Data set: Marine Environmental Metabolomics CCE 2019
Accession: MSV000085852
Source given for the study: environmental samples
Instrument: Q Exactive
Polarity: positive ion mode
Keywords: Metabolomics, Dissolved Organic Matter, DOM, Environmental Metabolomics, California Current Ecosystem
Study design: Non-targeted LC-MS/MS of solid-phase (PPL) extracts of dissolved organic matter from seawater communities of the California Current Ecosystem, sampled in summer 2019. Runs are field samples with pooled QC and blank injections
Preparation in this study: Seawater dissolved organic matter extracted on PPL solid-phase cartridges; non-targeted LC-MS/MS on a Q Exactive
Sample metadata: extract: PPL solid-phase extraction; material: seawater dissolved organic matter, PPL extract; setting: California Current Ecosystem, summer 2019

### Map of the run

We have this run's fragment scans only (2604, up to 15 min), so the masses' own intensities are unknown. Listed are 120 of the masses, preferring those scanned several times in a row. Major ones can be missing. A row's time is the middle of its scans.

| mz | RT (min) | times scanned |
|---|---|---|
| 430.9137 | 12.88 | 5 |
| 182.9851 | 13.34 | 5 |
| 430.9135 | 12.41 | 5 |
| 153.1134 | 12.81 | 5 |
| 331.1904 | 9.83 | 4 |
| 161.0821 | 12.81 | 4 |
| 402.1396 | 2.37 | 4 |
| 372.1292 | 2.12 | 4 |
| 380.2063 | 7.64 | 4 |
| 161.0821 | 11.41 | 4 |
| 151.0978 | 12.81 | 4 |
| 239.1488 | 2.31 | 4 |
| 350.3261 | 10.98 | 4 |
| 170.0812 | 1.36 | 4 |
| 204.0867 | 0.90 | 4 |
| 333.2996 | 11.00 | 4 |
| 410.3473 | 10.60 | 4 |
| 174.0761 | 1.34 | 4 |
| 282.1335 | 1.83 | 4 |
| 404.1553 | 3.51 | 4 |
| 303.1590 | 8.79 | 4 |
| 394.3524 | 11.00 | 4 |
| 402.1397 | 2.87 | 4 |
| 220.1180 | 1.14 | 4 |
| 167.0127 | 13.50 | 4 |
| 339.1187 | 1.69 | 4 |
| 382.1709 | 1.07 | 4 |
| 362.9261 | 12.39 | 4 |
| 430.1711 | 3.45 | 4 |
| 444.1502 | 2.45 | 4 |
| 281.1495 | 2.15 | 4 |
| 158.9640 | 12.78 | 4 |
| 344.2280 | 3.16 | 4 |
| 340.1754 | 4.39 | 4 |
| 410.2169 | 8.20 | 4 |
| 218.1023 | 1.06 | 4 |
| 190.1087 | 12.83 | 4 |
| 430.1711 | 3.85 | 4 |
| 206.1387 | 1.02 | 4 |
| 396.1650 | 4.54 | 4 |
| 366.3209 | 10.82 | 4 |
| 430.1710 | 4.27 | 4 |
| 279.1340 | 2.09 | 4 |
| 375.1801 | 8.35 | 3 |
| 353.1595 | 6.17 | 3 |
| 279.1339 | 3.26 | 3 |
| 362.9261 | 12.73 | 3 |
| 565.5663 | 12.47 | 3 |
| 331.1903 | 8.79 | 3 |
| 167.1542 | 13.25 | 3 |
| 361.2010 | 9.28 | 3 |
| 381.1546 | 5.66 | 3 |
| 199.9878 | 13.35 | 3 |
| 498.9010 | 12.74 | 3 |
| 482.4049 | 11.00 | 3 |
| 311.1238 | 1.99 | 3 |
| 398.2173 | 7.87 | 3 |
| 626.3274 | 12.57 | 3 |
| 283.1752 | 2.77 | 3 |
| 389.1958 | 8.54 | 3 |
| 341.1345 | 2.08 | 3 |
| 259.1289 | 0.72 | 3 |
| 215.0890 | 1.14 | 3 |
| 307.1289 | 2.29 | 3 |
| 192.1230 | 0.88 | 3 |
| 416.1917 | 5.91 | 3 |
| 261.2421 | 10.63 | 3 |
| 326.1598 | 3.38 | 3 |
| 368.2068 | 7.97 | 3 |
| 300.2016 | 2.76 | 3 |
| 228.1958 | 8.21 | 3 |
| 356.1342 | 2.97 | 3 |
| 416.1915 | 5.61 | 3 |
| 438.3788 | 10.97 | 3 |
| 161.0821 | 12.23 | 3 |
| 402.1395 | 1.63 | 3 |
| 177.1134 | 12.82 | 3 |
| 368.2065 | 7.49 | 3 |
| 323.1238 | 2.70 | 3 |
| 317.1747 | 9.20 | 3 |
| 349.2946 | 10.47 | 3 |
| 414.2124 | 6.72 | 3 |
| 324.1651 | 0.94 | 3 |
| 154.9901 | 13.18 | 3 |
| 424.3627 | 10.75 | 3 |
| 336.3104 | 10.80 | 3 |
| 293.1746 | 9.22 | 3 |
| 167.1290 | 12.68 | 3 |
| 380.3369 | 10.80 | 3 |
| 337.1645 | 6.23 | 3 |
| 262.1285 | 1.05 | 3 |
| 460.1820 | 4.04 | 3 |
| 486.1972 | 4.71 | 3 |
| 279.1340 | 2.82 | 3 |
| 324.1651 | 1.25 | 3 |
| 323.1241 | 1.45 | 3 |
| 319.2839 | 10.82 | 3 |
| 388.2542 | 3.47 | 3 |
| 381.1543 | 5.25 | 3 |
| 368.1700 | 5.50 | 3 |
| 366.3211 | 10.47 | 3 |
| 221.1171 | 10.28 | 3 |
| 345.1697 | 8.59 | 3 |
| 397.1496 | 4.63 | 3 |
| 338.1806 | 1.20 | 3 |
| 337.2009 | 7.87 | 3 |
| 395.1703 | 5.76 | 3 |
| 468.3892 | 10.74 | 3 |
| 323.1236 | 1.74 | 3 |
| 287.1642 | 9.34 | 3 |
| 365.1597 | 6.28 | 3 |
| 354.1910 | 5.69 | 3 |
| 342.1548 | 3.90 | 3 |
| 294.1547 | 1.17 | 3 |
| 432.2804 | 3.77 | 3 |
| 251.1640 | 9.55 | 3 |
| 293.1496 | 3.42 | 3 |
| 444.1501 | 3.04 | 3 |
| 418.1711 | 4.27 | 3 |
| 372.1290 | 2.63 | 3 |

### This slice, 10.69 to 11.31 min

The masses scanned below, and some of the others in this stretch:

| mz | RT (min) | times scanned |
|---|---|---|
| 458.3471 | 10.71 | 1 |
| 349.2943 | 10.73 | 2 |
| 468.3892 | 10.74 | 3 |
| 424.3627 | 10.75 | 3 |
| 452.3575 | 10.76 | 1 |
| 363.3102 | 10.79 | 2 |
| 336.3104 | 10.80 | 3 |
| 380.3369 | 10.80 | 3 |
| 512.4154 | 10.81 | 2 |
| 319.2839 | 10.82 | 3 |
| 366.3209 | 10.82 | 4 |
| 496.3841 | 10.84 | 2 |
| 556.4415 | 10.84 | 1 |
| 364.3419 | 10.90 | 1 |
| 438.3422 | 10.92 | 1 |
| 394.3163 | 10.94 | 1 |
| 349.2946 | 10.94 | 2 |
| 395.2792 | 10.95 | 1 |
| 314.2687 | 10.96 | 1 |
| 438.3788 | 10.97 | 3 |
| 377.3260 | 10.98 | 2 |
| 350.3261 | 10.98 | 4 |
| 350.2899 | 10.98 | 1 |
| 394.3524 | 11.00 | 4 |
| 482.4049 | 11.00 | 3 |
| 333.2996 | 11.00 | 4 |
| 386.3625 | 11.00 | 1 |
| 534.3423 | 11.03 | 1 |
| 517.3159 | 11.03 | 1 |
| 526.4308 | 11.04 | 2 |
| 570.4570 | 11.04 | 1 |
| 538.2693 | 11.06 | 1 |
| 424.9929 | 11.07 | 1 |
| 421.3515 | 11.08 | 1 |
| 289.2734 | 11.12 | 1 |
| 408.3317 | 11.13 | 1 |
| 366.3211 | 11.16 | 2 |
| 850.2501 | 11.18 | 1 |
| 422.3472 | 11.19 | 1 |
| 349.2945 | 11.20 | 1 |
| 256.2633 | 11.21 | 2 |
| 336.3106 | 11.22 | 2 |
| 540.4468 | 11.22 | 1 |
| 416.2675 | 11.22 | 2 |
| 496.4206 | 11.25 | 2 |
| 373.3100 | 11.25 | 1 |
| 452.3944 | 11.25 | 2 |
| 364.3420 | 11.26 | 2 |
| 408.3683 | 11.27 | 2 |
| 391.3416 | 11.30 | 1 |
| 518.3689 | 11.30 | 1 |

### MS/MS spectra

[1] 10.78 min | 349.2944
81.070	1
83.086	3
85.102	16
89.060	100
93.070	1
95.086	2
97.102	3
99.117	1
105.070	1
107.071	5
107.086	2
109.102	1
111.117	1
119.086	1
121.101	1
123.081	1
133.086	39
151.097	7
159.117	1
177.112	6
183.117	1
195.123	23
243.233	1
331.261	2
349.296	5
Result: Likely formula C19H40O5 ([M+H]+, ion C19H41O5+). (p = 0.99).
Ranked candidates for C19H40O5 [M+H]+: 2-[2-[2-(2-undecoxyethoxy)ethoxy]ethoxy]ethanol, CCCCCCCCCCCOCCOCCOCCOCCO 43%; 2-[2-[2-[2-(3-methyldecoxy)ethoxy]ethoxy]ethoxy]ethanol, CCCCCCCC(C)CCOCCOCCOCCOCCO 6%; 2-[2-[2-[2-(2-methyldecoxy)ethoxy]ethoxy]ethoxy]ethanol, CCCCCCCCC(C)COCCOCCOCCOCCO 5%; 2-[2-[2-[2-(9-methyldecoxy)ethoxy]ethoxy]ethoxy]ethanol, CC(C)CCCCCCCCOCCOCCOCCOCCO 4%; 2-[2-[2-[2-(4-methyldecoxy)ethoxy]ethoxy]ethoxy]ethanol, CCCCCCC(C)CCCOCCOCCOCCOCCO 3%; something else 39%
Peak assignments: 349.296 C19H41O5+ precursor; 195.123 C8H19O5+ loss of C11H22; 151.097 C6H15O4+ loss of C13H26O; 107.071 C4H11O3+; 85.102 C6H13+

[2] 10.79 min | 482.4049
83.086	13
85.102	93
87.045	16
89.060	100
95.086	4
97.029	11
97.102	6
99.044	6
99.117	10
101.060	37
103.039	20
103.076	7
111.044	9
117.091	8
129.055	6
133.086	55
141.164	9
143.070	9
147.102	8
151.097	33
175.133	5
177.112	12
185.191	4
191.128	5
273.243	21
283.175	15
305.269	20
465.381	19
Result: Likely formula C25H52O7 ([M+NH4]+, ion C25H56NO7+). (p = 0.93). Class: Organooxygen compounds.
Peak assignments: 465.381 C25H53O7+ loss of NH3; 305.269 C17H37O4+ loss of C8H19NO3; 283.175 C12H27O7+ loss of C13H29N; 191.128 C9H19O4+; 185.191 C12H25O+; 175.133 C9H19O3+; 151.097 C6H15O4+; 147.102 C7H15O3+; 143.070 C7H11O3+; 141.164 C10H21+; 129.055 C6H9O3+; 117.091 C6H13O2+; 111.044 C6H7O2+; 103.076 C5H11O2+; 103.039 C4H7O3+; 101.060 C5H9O2+; 99.117 C7H15+; 99.044 C5H7O2+; 97.102 C7H13+; 97.029 C5H5O2+; 87.045 C4H7O2+; 85.102 C6H13+; 83.086 C6H11+

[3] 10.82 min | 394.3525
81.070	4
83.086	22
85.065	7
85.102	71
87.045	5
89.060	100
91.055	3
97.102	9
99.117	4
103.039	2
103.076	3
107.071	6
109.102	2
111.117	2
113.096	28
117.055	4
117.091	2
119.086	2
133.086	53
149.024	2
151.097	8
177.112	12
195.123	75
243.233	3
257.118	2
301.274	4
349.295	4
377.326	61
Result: Likely formula C21H44O5 ([M+NH4]+, ion C21H48NO5+). (p = 0.97).
Ranked candidates for C21H44O5 [M+NH4]+: 2-[2-[2-(2-tridecoxyethoxy)ethoxy]ethoxy]ethanol, CCCCCCCCCCCCCOCCOCCOCCOCCO 39%; 2-[2-[2-[2-(11-methyldodecoxy)ethoxy]ethoxy]ethoxy]ethanol, CC(C)CCCCCCCCCCOCCOCCOCCOCCO 11%; CCCCCCCCCC(C)CCOCCOCCOCCOCCO (in silico) 3%; something else 47%
Peak assignments: 377.326 C21H45O5+ loss of NH3; 195.123 C8H19O5+ loss of C13H29N; 151.097 C6H15O4+; 117.055 C5H9O3+; 113.096 C7H13O+; 107.071 C4H11O3+; 97.102 C7H13+; 87.045 C4H7O2+; 85.102 C6H13+; 85.065 C5H9O+; 83.086 C6H11+

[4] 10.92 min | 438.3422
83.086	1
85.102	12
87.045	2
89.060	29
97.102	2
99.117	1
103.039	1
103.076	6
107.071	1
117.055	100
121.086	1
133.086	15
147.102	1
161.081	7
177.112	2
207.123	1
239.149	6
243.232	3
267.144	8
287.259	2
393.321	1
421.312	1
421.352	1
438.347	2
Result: Likely formula C22H44O7 ([M+NH4]+, ion C22H48NO7+). (p = 0.98).
Ranked candidates for C22H44O7 [M+NH4]+: CCCCCCCCCCCOCCOCCOCCOCCOCC(=O)OC (in silico) 17%; something else 83%
Peak assignments: 438.347 C22H48NO7+ precursor; 267.144 C11H23O7+ loss of C11H25N; 239.149 C10H23O6+ loss of C12H25NO; 161.081 C7H13O4+; 133.086 C6H13O3+; 117.055 C5H9O3+; 103.076 C5H11O2+; 89.060 C4H9O2+; 85.102 C6H13+

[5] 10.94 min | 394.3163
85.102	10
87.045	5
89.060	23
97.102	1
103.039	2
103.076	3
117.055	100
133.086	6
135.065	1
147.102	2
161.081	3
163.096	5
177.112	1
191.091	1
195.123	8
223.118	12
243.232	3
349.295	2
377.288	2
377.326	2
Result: Likely formula C20H40O6 ([M+NH4]+, ion C20H44NO6+). (p = 0.99).
Ranked candidates for C20H40O6 [M+NH4]+: CCCCCCCCCCCOCCOCCOCCOCC(=O)OC (in silico) 12%; something else 88%
Peak assignments: 223.118 C9H19O6+ loss of C11H25N; 195.123 C8H19O5+ loss of C12H25NO; 163.096 C7H15O4+; 133.086 C6H13O3+; 117.055 C5H9O3+; 89.060 C4H9O2+; 87.045 C4H7O2+; 85.102 C6H13+

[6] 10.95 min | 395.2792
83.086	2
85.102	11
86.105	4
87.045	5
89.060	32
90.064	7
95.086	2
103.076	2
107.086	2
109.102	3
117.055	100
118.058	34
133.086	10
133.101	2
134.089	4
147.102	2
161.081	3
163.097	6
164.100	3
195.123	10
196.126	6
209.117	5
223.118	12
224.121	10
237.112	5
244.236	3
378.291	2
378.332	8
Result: Likely formula C23H38O5 ([M+H]+, ion C23H39O5+). This scan alone may not settle the call. (p = 0.76).
Peak assignments: 237.112 C13H17O4+ loss of C10H22O; 195.123 C8H19O5+; 163.097 C7H15O4+; 117.055 C5H9O3+; 87.045 C4H7O2+; 85.102 C6H13+

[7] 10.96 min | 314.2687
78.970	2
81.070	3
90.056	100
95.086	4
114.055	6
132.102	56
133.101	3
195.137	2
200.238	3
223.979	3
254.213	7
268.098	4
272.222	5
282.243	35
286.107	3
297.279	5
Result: Likely formula C18H35NO3 ([M+H]+, ion C18H36NO3+). (p = 0.93).
Peak assignments: 282.243 C17H32NO2+ loss of CH4O; 254.213 C15H28NO2+ loss of C3H8O; 132.102 C6H14NO2+ loss of C12H22O; 114.055 C5H8NO2+; 95.086 C7H11+; 90.056 C3H8NO2+

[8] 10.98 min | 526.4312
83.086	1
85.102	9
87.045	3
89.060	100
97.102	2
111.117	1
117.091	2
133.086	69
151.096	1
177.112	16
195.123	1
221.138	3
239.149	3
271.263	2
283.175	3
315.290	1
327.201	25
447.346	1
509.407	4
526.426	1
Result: Likely formula C27H56O8 ([M+NH4]+, ion C27H60NO8+). (p = 0.99). Class: Organooxygen compounds.
Ranked candidates for C27H56O8 [M+NH4]+: CCCCCCCCCCCCCOCCOCCOCCOCCOCCOCCOCCO 19%; CCCCCCCCCCCC(C)OCCOCCOCCOCCOCCOCCOCCO (in silico) 10%; something else 71%
Peak assignments: 509.407 C27H57O8+ loss of NH3; 327.201 C14H31O8+ loss of C13H29N; 85.102 C6H13+

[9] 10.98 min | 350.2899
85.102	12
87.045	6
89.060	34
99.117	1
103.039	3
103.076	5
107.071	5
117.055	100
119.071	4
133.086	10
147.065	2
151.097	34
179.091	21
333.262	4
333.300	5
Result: Likely formula C18H36O5 ([M+NH4]+, ion C18H40NO5+). (p = 0.97).
Ranked candidates for C18H36O5 [M+NH4]+: CCCCCCCCCCCOCCOCCOCC(=O)OC (in silico) 8%; CCCCCCCCCCCOCCOCCOCCOC=O (in silico) 4%; something else 88%
Peak assignments: 179.091 C7H15O5+ loss of C11H25N; 151.097 C6H15O4+ loss of C12H25NO; 119.071 C5H11O3+; 117.055 C5H9O3+; 107.071 C4H11O3+; 103.076 C5H11O2+; 87.045 C4H7O2+; 85.102 C6H13+

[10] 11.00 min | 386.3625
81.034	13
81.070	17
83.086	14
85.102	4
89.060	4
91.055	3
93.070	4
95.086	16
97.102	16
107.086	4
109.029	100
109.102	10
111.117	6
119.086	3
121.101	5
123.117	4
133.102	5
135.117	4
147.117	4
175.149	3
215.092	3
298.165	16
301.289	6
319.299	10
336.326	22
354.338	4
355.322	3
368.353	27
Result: Ion formula probably C23H48NO3+.

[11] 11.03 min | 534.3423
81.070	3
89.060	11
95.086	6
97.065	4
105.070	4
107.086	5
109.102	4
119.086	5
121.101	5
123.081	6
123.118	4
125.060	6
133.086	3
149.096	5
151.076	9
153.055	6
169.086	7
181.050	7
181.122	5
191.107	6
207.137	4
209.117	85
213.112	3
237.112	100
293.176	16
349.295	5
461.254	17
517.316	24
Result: Likely formula C30H44O7 ([M+NH4]+, ion C30H48NO7+). (p = 0.90).
Peak assignments: 461.254 C26H37O7+ loss of C4H11N; 293.176 C17H25O4+; 237.112 C13H17O4+; 209.117 C12H17O3+; 191.107 C12H15O2+; 181.122 C11H17O2+; 181.050 C9H9O4+; 169.086 C9H13O3+; 153.055 C8H9O3+; 151.076 C9H11O2+; 149.096 C10H13O+; 125.060 C7H9O2+; 123.081 C8H11O+; 121.101 C9H13+; 119.086 C9H11+; 107.086 C8H11+; 97.065 C6H9O+; 95.086 C7H11+

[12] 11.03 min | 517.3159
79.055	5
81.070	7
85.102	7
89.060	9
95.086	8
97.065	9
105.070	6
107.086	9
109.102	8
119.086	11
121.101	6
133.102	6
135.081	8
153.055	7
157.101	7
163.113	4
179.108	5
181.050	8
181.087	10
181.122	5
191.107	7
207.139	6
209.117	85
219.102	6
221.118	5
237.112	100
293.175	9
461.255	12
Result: Appears at about the same time as scan 11, and the two masses fit one molecule, C30H44O7, as [M+NH4]+ there and [M+H]+ here. The ion is then C30H45O7+.
Peak assignments: 461.255 C26H37O7+ loss of C4H8; 237.112 C13H17O4+; 221.118 C13H17O3+; 219.102 C13H15O3+; 209.117 C12H17O3+; 207.139 C13H19O2+; 191.107 C12H15O2+; 181.122 C11H17O2+; 181.087 C10H13O3+; 181.050 C9H9O4+; 179.108 C11H15O2+; 163.113 C11H15O+; 157.101 C12H13+; 153.055 C8H9O3+; 135.081 C9H11O+; 133.102 C10H13+; 121.101 C9H13+; 119.086 C9H11+; 109.102 C8H13+; 107.086 C8H11+; 105.070 C8H9+; 97.065 C6H9O+; 95.086 C7H11+; 85.102 C6H13+; 81.070 C6H9+; 79.055 C6H7+

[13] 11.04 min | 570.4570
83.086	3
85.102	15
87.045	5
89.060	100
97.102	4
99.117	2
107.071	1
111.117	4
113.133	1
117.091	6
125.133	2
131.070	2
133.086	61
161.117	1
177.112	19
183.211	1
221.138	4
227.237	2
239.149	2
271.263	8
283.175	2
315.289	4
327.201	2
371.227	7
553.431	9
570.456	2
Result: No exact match. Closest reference: Polidocanol, CCCCCCCCCCCCOCCOCCOCCOCCOCCOCCOCCOCCOCCO ([M+NH4]+ 600.4681), shifted by -30.0106 (-CH2O). 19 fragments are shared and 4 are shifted. That gives C29H60O9 ([M+NH4]+). The link is tentative.
Peak assignments: 570.456 C29H64NO9+ precursor; 553.431 C29H61O9+ loss of NH3; 239.149 C10H23O6+; 227.237 C15H31O+; 221.138 C10H21O5+; 183.211 C13H27+; 177.112 C8H17O4+; 161.117 C8H17O3+; 133.086 C6H13O3+; 131.070 C6H11O3+; 125.133 C9H17+; 117.091 C6H13O2+; 113.133 C8H17+; 111.117 C8H15+; 107.071 C4H11O3+; 99.117 C7H15+; 97.102 C7H13+; 89.060 C4H9O2+; 87.045 C4H7O2+; 85.102 C6H13+; 83.086 C6H11+

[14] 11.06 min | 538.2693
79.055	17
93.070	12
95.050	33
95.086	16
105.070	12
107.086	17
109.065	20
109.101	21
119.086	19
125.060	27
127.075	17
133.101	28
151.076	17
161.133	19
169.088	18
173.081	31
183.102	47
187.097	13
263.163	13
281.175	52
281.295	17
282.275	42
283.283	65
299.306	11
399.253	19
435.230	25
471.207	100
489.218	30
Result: Ion formula probably C25H40N5O6S+. This spectrum alone may not be enough to confirm it. (p = 0.57).
Peak assignments: 489.218 C24H33N4O5S+; 471.207 C24H31N4O4S+; 435.230 C21H33N5O3S+•; 281.175 C16H25O4+; 263.163 C14H21N3O2+•; 187.097 C9H15O4+; 183.102 C10H15O3+; 173.081 C8H13O4+; 161.133 C12H17+; 151.076 C9H11O2+; 133.101 C10H13+; 127.075 C7H11O2+; 125.060 C7H9O2+; 119.086 C9H11+; 109.101 C8H13+; 109.065 C7H9O+; 107.086 C8H11+; 105.070 C8H9+; 95.086 C7H11+; 95.050 C6H7O+; 93.070 C7H9+; 79.055 C6H7+

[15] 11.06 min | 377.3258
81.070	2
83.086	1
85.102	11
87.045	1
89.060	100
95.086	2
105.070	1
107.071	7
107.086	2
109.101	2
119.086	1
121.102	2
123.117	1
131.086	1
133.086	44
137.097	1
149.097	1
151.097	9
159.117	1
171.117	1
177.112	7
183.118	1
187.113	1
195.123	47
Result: This mass peaks at the same time as that of scan 3, and the two masses fit one molecule, C21H44O5, as [M+NH4]+ there and [M+H]+ here. Tentatively 2-[2-[2-(2-tridecoxyethoxy)ethoxy]ethoxy]ethanol, CCCCCCCCCCCCCOCCOCCOCCOCCO or a related isomer (C21H44O5, [M+H]+). (p = 0.62).
Peak assignments: 195.123 C8H19O5+ loss of C13H26; 151.097 C6H15O4+; 107.071 C4H11O3+; 85.102 C6H13+

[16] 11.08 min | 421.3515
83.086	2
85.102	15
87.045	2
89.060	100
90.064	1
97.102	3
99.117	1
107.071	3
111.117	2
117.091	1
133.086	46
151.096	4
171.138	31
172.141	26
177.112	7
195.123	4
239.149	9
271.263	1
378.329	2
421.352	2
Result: Composition C23H49O6+; not identified further. (p = 1.00).
Peak assignments: 421.352 C23H49O6+ precursor; 239.149 C10H23O6+ loss of C13H26; 171.138 C10H19O2+; 85.102 C6H13+

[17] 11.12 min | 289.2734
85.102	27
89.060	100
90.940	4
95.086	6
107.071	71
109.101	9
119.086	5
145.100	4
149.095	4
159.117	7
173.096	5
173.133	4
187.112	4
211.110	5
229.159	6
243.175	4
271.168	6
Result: Likely formula C17H36O3 ([M+H]+, ion C17H37O3+). (p = 0.95).
Peak assignments: 109.101 C8H13+; 107.071 C4H11O3+ loss of C13H26; 95.086 C7H11+; 85.102 C6H13+

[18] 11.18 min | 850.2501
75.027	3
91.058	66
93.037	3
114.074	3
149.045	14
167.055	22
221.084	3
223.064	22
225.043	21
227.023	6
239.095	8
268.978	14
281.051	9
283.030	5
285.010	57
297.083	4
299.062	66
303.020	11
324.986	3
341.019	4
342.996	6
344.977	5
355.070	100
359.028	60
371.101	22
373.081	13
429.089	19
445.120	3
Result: Likely siloxane background ion. (p = 0.95)

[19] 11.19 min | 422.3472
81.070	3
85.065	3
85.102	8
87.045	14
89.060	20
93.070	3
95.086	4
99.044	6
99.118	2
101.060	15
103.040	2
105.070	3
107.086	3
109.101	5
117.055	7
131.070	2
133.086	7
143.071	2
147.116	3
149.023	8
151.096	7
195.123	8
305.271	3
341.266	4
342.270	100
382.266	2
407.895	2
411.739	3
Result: Composition C22H48NO6+; not identified further. This scan alone may not settle the call. Some main peaks are unassigned, so the spectrum may be mixed.

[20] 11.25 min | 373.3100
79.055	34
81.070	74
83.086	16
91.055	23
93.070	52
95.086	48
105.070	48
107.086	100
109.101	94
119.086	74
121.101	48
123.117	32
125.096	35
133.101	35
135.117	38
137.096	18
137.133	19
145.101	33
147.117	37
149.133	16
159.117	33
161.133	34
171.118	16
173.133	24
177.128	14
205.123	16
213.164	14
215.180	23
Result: Composition C25H41O2+; not identified further. (p = 1.00).
Peak assignments: 215.180 C16H23+ loss of C9H18O2; 213.164 C16H21+ loss of C9H20O2; 205.123 C13H17O2+ loss of C12H24; 177.128 C12H17O+ loss of C13H24O; 173.133 C13H17+; 171.118 C13H15+; 161.133 C12H17+; 159.117 C12H15+; 149.133 C11H17+; 147.117 C11H15+; 137.133 C10H17+; 137.096 C9H13O+; 135.117 C10H15+; 133.101 C10H13+; 125.096 C8H13O+; 123.117 C9H15+; 121.101 C9H13+; 119.086 C9H11+; 109.101 C8H13+; 107.086 C8H11+; 105.070 C8H9+; 95.086 C7H11+; 93.070 C7H9+; 91.055 C7H7+; 83.086 C6H11+; 81.070 C6H9+; 79.055 C6H7+

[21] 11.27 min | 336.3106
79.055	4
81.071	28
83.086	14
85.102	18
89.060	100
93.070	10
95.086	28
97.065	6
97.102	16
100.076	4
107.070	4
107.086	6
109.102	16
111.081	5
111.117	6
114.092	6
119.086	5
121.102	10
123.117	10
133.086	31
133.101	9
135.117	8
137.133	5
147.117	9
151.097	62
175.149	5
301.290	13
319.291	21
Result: Likely Triethylene Glycol Monododecyl Ether, CCCCCCCCCCCCOCCOCCOCCO or a close isomer (C18H38O4, [M+NH4]+). (p = 0.78).
Peak assignments: 175.149 C13H19+; 151.097 C6H15O4+ loss of C12H27N; 147.117 C11H15+; 137.133 C10H17+; 135.117 C10H15+; 133.101 C10H13+; 123.117 C9H15+; 121.102 C9H13+; 119.086 C9H11+; 111.117 C8H15+; 111.081 C7H11O+; 109.102 C8H13+; 107.086 C8H11+; 107.070 C4H11O3+; 97.102 C7H13+; 97.065 C6H9O+; 95.086 C7H11+; 93.070 C7H9+; 85.102 C6H13+; 83.086 C6H11+; 81.071 C6H9+; 79.055 C6H7+

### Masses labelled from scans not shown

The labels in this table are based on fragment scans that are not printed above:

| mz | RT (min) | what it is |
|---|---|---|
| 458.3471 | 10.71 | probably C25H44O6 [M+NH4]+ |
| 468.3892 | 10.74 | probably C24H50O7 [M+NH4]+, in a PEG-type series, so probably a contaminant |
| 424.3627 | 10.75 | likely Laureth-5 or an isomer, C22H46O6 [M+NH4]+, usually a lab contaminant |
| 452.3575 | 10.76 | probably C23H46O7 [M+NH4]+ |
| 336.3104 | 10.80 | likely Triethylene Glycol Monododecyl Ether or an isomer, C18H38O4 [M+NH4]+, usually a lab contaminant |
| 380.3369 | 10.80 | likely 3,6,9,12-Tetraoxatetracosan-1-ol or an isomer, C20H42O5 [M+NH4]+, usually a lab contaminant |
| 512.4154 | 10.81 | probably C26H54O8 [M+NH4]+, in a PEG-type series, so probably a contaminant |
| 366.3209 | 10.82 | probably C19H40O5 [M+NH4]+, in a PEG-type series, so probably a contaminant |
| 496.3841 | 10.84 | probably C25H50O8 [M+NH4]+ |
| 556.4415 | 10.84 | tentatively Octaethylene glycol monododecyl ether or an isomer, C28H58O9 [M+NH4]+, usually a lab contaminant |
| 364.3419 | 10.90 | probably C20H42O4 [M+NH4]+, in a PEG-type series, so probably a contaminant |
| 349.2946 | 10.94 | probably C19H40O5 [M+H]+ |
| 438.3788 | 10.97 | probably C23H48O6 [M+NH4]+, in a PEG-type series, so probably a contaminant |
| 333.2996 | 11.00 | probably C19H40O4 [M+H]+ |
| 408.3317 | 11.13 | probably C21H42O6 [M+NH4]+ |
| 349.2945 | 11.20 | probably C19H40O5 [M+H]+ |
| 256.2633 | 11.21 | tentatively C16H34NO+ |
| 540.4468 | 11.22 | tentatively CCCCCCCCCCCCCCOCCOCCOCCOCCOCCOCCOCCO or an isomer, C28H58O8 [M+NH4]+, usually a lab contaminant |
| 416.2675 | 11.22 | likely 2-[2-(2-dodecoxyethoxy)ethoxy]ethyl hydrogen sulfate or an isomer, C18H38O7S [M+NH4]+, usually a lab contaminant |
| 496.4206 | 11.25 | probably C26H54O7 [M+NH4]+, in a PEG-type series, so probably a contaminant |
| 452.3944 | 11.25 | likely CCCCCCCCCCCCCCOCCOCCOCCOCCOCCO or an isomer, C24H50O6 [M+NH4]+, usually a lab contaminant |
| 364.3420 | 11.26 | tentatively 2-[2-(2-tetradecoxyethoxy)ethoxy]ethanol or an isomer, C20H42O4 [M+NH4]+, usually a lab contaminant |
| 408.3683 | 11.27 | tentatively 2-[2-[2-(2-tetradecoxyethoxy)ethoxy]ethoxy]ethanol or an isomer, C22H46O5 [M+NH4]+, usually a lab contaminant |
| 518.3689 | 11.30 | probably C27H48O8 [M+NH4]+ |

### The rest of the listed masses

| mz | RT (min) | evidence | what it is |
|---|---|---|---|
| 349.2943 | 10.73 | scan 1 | probably C19H40O5 [M+H]+ |
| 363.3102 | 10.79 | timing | probably [M+H]+ of the molecule that gives 380.3369 (likely 3,6,9,12-Tetraoxatetracosan-1-ol or an isomer), usually a lab contaminant |
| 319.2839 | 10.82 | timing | probably [M+H]+ of the molecule that gives 336.3104 (likely Triethylene Glycol Monododecyl Ether or an isomer), usually a lab contaminant |
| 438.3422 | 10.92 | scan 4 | probably C22H44O7 [M+NH4]+ |
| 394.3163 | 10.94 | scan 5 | probably C20H40O6 [M+NH4]+ |
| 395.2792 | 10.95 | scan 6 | probably C23H38O5 [M+H]+ |
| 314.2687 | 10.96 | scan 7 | probably C18H35NO3 [M+H]+ |
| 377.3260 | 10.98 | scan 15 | tentatively 2-[2-[2-(2-tridecoxyethoxy)ethoxy]ethoxy]ethanol or an isomer, C21H44O5 [M+H]+, usually a lab contaminant |
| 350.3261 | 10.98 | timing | probably [M+NH4]+ of the molecule that gives 333.2996 (C19H40O4) |
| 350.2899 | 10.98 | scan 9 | probably C18H36O5 [M+NH4]+ |
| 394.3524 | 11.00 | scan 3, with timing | probably [M+NH4]+ of the molecule that gives 377.3260 (C21H44O5), usually a lab contaminant |
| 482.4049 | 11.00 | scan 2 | probably C25H52O7 [M+NH4]+, in a PEG-type series, so probably a contaminant |
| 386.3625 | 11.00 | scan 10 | tentatively C23H48NO3+ |
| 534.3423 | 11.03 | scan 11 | probably C30H44O7 [M+NH4]+ |
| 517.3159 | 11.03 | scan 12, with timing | probably [M+H]+ of the molecule that gives 534.3423 (C30H44O7) |
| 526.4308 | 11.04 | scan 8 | probably C27H56O8 [M+NH4]+, in a PEG-type series, so probably a contaminant |
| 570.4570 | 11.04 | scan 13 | probably C29H60O9 [M+NH4]+, in a PEG-type series, so probably a contaminant |
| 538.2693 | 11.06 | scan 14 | tentatively C25H40N5O6S+ |
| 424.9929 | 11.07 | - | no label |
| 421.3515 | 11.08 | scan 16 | C23H49O6+ |
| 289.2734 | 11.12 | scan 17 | probably C17H36O3 [M+H]+ |
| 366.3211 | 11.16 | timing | probably [M+NH4]+ of the molecule that gives 349.2945 (C19H40O5) |
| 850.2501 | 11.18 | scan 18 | probably a siloxane background ion |
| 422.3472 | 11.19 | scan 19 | probably C22H48NO6+ (the spectrum may be mixed) |
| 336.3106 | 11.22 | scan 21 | likely Triethylene Glycol Monododecyl Ether or an isomer, C18H38O4 [M+NH4]+, usually a lab contaminant |
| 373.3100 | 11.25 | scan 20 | C25H41O2+ |
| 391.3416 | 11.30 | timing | probably [M+H]+ of the molecule that gives 408.3683 (C22H46O5), usually a lab contaminant |

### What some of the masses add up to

- At 10.80 min, 2 masses probably come from one molecule, likely Triethylene Glycol Monododecyl Ether or an isomer (C18H38O4), usually a lab contaminant: 336.3104 [M+NH4]+ and 319.2839 [M+H]+.
- At 10.80 min, 2 masses probably come from one molecule, likely 3,6,9,12-Tetraoxatetracosan-1-ol or an isomer (C20H42O5), usually a lab contaminant: 380.3369 [M+NH4]+ and 363.3102 [M+H]+.
- At 10.98 min, 2 masses probably come from one molecule, tentatively 2-[2-[2-(2-tridecoxyethoxy)ethoxy]ethoxy]ethanol or an isomer (C21H44O5), usually a lab contaminant: 377.3260 [M+H]+ and 394.3524 [M+NH4]+.
- At 11.00 min, 2 masses probably come from one molecule, C19H40O4: 333.2996 [M+H]+ and 350.3261 [M+NH4]+.
- At 11.03 min, 2 masses probably come from one molecule, C30H44O7: 534.3423 [M+NH4]+ and 517.3159 [M+H]+.
- At 11.20 min, 2 masses probably come from one molecule, C19H40O5: 349.2945 [M+H]+ and 366.3211 [M+NH4]+.
- At 11.27 min, 2 masses probably come from one molecule, tentatively 2-[2-[2-(2-tetradecoxyethoxy)ethoxy]ethoxy]ethanol or an isomer (C22H46O5), usually a lab contaminant: 408.3683 [M+NH4]+ and 391.3416 [M+H]+.